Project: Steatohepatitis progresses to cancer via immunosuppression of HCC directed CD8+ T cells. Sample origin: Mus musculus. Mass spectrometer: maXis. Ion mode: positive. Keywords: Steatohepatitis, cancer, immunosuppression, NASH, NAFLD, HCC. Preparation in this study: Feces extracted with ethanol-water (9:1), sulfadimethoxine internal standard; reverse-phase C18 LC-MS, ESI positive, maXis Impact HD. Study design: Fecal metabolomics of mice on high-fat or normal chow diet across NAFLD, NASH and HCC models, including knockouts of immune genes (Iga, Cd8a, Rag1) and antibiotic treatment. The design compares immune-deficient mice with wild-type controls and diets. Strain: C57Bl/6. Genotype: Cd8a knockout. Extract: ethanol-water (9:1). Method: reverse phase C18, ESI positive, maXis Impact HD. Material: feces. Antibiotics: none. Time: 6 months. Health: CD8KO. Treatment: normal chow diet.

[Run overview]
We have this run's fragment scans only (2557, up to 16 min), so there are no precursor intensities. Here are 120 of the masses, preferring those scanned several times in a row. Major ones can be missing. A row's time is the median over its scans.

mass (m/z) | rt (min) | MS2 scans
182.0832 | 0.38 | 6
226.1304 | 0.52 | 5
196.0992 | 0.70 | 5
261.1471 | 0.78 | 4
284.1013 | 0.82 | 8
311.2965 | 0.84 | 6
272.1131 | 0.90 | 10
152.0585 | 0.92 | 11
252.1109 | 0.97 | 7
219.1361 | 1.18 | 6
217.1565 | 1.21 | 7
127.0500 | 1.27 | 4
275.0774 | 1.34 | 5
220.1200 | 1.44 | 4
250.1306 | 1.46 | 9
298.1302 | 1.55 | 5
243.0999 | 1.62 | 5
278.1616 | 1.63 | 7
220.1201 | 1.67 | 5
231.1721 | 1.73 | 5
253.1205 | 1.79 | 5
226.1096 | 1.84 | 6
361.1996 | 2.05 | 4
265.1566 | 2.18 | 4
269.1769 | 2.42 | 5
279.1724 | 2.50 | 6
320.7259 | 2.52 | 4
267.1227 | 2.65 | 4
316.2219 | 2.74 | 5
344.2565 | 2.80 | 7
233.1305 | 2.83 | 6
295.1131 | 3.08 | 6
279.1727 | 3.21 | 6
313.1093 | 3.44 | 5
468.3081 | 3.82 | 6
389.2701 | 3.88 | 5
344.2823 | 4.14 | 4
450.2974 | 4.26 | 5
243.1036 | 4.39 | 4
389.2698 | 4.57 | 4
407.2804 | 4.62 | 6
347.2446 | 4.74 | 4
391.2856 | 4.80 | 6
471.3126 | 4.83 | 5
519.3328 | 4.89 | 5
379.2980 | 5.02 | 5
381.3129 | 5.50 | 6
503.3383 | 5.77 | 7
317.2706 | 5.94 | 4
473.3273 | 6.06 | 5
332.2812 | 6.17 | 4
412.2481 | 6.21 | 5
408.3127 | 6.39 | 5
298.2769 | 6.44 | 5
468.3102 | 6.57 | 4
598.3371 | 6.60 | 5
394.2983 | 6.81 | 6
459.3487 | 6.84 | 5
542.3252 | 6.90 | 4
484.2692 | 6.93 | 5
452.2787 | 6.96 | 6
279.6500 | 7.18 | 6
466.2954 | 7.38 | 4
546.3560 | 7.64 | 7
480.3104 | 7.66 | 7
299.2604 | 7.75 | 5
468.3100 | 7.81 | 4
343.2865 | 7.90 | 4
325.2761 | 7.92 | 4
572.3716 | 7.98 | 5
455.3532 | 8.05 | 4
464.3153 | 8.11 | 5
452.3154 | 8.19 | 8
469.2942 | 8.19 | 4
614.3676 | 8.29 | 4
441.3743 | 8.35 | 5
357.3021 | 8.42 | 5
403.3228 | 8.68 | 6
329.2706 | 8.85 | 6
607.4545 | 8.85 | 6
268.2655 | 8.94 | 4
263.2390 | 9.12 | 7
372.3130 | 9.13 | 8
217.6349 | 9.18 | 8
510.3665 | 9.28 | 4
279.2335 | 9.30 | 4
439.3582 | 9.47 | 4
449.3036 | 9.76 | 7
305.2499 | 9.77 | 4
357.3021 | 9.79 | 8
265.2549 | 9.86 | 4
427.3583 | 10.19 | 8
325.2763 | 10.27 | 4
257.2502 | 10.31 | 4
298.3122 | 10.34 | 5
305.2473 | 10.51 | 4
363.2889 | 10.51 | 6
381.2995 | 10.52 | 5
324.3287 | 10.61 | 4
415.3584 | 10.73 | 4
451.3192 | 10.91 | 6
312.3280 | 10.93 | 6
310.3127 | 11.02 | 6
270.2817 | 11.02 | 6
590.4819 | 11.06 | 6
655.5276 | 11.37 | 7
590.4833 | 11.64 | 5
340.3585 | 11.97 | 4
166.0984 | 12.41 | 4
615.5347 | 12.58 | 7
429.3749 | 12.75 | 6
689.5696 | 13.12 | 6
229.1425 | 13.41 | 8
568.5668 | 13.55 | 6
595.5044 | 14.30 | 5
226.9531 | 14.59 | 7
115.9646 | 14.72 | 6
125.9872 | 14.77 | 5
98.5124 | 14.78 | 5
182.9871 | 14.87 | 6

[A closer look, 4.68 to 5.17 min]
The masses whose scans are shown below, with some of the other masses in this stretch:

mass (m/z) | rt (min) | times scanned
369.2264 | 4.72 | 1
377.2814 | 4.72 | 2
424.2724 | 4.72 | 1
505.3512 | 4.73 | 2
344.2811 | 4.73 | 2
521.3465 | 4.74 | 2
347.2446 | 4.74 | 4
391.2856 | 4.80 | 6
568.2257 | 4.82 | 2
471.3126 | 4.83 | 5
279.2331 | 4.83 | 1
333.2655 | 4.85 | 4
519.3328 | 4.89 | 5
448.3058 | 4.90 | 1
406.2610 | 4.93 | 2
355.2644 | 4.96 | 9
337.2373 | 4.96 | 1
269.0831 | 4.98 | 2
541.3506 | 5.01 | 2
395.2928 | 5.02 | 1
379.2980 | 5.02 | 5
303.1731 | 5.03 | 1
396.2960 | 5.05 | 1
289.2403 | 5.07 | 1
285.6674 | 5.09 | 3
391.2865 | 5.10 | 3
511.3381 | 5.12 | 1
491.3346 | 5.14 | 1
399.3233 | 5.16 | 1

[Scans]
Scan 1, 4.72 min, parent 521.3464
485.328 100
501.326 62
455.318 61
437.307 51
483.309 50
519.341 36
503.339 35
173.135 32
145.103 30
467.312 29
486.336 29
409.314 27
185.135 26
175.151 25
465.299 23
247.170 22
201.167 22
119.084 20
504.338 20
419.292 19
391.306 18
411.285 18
Best ion formula, uncertain: C30H49O7+.
Fragment ions: 503.339 = C30H47O6+; 485.328 = C30H45O5+; 455.318 = C29H43O4+; 437.307 = C29H41O3+; 409.314 = C28H41O2+; 391.306 = C21H43O6+; 247.170 = C16H23O2+; 185.135 = C14H17+; 173.135 = C13H17+; 145.103 = C11H13+

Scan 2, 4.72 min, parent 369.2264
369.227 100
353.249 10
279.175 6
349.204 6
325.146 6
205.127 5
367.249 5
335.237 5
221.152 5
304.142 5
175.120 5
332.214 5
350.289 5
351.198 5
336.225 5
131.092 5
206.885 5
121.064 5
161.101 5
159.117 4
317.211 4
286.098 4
The ion is C18H34NaO6+. This ion alone may not settle the call.

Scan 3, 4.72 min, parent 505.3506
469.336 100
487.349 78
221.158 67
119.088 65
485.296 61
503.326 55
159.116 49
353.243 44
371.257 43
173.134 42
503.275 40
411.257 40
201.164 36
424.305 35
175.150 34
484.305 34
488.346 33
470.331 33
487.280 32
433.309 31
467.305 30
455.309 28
Best ion formula, uncertain: C30H49O6+.

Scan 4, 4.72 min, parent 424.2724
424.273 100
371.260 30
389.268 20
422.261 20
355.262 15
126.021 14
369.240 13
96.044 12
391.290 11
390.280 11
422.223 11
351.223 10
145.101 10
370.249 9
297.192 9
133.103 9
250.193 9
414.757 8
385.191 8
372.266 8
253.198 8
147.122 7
Best ion formula, uncertain: C21H39NNaO6+. This ion alone may not settle the call.

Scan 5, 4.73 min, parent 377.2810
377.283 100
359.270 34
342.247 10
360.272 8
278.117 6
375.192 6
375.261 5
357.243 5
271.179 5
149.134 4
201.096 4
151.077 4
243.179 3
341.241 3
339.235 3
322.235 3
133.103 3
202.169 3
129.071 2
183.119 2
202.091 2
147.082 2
Best ion formula, uncertain: C22H37N2O3+.
Fragment ions: 377.283 = precursor; 359.270 = C22H35N2O2+; 342.247 = C22H32NO2+; 183.119 = C14H15+; 151.077 = C9H11O2+; 149.134 = C11H17+; 147.082 = C10H11O+; 133.103 = C10H13+; 129.071 = C10H9+

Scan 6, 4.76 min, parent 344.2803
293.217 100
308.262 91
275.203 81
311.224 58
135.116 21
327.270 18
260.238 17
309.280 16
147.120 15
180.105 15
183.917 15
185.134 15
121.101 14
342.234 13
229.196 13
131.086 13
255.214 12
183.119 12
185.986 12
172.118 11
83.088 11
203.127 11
The ion is C19H38NO4+. A better scan would help confirm this. Some main peaks are unassigned, so the spectrum may be mixed.

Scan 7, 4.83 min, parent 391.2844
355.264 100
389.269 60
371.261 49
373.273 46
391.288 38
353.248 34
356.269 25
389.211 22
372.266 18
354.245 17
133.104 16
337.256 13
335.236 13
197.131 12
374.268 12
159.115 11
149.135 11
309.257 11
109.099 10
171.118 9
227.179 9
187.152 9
The ion is C24H39O4+.

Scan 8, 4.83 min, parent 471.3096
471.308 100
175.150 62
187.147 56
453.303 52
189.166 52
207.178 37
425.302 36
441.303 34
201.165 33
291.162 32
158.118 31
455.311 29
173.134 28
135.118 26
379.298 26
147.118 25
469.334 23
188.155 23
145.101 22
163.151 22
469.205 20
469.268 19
Losses from the precursor: H2O to 453.303, CH2O to 441.303. By mass alone: 163.151 C12H19+, 147.118 C11H15+, 135.118 C10H15+.

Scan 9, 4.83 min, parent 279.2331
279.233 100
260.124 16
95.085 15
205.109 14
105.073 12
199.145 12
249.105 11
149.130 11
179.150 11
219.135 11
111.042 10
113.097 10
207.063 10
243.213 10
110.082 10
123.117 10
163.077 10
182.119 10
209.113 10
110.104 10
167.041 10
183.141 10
Best ion formula, uncertain: C18H31O2+.

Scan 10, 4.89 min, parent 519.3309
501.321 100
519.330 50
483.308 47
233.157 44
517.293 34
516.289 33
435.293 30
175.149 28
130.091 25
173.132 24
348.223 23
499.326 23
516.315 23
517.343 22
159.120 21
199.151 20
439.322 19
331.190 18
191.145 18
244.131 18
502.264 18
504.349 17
The ion is C30H47O7+. A better scan would help confirm this.

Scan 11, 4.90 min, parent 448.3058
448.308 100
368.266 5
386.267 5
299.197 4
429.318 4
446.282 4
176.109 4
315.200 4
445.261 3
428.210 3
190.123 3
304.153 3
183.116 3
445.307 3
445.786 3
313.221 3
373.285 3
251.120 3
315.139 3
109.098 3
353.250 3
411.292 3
Best ion formula, uncertain: C26H42NO5+. A better scan would help confirm this.

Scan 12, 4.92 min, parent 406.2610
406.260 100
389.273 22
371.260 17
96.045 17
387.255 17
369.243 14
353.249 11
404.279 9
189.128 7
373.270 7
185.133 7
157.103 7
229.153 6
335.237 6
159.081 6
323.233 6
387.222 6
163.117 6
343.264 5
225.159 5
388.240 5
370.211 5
By mass alone: 157.103 C12H13+.

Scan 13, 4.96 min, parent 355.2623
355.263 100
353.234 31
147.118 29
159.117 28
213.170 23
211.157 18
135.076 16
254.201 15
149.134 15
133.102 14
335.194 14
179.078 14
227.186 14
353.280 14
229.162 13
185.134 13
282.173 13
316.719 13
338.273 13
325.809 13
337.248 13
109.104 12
The ion is C24H35O2+. A better scan would help confirm this.

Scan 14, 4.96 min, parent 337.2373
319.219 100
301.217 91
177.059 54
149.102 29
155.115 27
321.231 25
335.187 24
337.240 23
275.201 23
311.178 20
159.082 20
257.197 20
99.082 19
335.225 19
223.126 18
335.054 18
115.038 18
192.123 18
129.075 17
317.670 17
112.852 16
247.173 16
The ion is C20H33O4+. A better scan would help confirm this. Some main peaks are unassigned, so the spectrum may be mixed.

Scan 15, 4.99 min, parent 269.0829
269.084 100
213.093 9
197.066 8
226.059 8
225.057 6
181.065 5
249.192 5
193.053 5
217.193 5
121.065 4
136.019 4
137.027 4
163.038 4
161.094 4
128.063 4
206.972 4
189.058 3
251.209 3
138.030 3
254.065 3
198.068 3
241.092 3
[M+H]+ of C16H12O4; probably Formononetin, COc1ccc(-c2coc3cc(O)ccc3c2=O)cc1 or a near isomer.

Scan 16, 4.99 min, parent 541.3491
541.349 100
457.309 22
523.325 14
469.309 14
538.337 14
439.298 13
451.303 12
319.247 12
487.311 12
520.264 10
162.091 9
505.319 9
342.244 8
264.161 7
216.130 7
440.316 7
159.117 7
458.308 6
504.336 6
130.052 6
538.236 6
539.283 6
Best ion formula, uncertain: C31H50NaO6+. A better scan would help confirm this.

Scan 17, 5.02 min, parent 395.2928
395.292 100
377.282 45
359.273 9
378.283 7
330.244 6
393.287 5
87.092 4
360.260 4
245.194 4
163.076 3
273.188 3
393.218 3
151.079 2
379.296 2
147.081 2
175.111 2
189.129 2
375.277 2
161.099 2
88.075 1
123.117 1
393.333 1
Best ion formula, uncertain: C22H39N2O4+. A better scan would help confirm this.
Fragment ions: 395.292 = precursor; 377.282 = C22H37N2O3+; 359.273 = C22H35N2O2+; 330.244 = C21H32NO2+; 163.076 = C10H11O2+; 147.081 = C10H11O+; 87.092 = C4H11N2+

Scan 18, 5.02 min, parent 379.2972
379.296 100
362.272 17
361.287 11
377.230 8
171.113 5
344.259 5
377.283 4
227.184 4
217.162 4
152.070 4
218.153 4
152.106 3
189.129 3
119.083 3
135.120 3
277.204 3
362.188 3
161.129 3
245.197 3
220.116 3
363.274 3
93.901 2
Best ion formula, uncertain: C22H39N2O3+.

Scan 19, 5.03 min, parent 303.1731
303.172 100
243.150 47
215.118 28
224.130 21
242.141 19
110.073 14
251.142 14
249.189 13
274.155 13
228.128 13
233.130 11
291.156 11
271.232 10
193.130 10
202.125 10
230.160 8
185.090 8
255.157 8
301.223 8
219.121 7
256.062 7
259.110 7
Likely formula C17H22N2O3 ([M+H]+, ion C17H23N2O3+). A better scan would help confirm this.
Fragment ions: 303.172 = precursor; 259.110 = C14H15N2O3+; 251.142 = C13H19N2O3+; 243.150 = C15H19N2O+; 233.130 = C13H17N2O2+; 224.130 = C12H18NO3+; 215.118 = C13H15N2O+; 202.125 = C13H16NO+
Possible structures for C17H22N2O3 [M+H]+ (probability): CCC1=C(CC)C(=Cc2[nH]cc(CCC(=O)O)c2C)NC1=O (0.11); CCC1=C(C)C(=O)NC1=Cc1[nH]c(C)c(CCC(=O)O)c1C (0.09); CCC1=C(C)C(=O)NC1=Cc1cc(C)c(CCCC(=O)O)[nH]1 (0.06); CCC1=C(C)C(=O)NC1=Cc1[nH]c(C)c(CC(=O)OC)c1C (0.03); other (0.71)

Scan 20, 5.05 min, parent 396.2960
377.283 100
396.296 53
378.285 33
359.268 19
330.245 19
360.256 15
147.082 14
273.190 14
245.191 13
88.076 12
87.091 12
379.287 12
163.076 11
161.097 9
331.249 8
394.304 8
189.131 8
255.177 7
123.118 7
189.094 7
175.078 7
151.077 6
Best ion formula, uncertain: C22H39N2O4+. What was isolated is the M+1 isotope of that ion.

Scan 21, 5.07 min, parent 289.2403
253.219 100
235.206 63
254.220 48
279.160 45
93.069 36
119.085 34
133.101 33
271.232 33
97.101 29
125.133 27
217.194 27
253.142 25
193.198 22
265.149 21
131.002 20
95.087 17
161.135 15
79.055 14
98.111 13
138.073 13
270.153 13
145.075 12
Best ion formula, uncertain: C16H33O4+. A better scan would help confirm this.
Fragment ions: 253.219 = C16H29O2+; 235.206 = C16H27O+; 193.198 = C14H25+; 133.101 = C10H13+; 125.133 = C9H17+; 119.085 = C9H11+; 97.101 = C7H13+; 95.087 = C7H11+; 93.069 = C7H9+; 79.055 = C6H7+
Possible structures for C16H32O4 [M+H]+ (probability): 7,16-dihydroxyhexadecanoic acid, O=C(O)CCCCCC(O)CCCCCCCCCO (0.06); 8,16-dihydroxyhexadecanoic acid, O=C(O)CCCCCCC(O)CCCCCCCCO (0.05); 9,15-dihydroxyhexadecanoic acid, CC(O)CCCCCC(O)CCCCCCCC(=O)O (0.05); other (0.84)

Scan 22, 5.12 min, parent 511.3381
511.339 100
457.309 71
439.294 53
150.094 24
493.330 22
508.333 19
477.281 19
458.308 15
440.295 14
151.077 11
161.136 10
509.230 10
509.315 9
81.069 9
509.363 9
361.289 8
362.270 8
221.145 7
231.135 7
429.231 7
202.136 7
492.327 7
Best ion formula, uncertain: C27H47N2O7+. A better scan would help confirm this.
Fragment ions: 511.339 = precursor; 493.330 = C27H45N2O6+; 457.309 = C27H41N2O4+; 362.270 = C22H36NO3+; 361.289 = C22H37N2O2+; 231.135 = C10H19N2O4+; 151.077 = C9H11O2+

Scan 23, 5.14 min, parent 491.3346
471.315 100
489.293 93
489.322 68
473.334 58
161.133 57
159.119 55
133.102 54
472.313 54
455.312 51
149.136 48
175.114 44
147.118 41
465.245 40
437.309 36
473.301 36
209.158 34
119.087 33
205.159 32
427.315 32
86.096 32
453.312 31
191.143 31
Losses from the precursor: 2 H2O to 455.312. By mass alone: 147.118 C11H15+, 133.102 C10H13+, 119.087 C9H11+, 86.096 C5H12N+. Possible markers: 86.096 (leucine or isoleucine immonium).

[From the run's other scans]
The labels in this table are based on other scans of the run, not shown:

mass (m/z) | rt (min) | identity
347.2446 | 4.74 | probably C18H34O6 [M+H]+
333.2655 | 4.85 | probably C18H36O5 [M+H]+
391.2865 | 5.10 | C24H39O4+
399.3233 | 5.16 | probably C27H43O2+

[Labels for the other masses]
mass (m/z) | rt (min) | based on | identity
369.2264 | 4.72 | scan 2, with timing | probably [M+Na]+ of the molecule that gives 347.2446 (C18H34O6)
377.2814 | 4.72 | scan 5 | tentatively C22H37N2O3+
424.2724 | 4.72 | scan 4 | tentatively C21H39NNaO6+
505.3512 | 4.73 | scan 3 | tentatively C30H49O6+
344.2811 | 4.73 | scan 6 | probably C19H38NO4+ (the spectrum may be mixed)
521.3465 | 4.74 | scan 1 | tentatively C30H49O7+
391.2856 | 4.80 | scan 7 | probably C24H39O4+
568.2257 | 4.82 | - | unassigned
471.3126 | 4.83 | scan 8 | unassigned
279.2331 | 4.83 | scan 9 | tentatively C18H31O2+
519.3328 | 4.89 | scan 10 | probably C30H47O7+
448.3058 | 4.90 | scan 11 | tentatively C26H42NO5+
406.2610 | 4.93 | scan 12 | unassigned
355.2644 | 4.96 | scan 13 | probably C24H35O2+
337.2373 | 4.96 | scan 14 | probably C20H33O4+ (the spectrum may be mixed)
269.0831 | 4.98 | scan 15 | likely Formononetin or an isomer, C16H12O4 [M+H]+
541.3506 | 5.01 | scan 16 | tentatively C31H50NaO6+
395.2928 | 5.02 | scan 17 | tentatively C22H39N2O4+
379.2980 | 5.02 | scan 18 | tentatively C22H39N2O3+
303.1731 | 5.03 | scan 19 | probably C17H22N2O3 [M+H]+
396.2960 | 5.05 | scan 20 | perhaps an isotope peak of C22H39N2O4+
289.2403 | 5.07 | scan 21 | tentatively C16H33O4+
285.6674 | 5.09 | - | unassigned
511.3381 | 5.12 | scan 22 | tentatively C27H47N2O7+
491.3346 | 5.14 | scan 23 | unassigned

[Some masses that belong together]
- At 4.74 min, 2 masses probably come from one molecule, C18H34O6: 347.2446 [M+H]+ and 369.2264 [M+Na]+.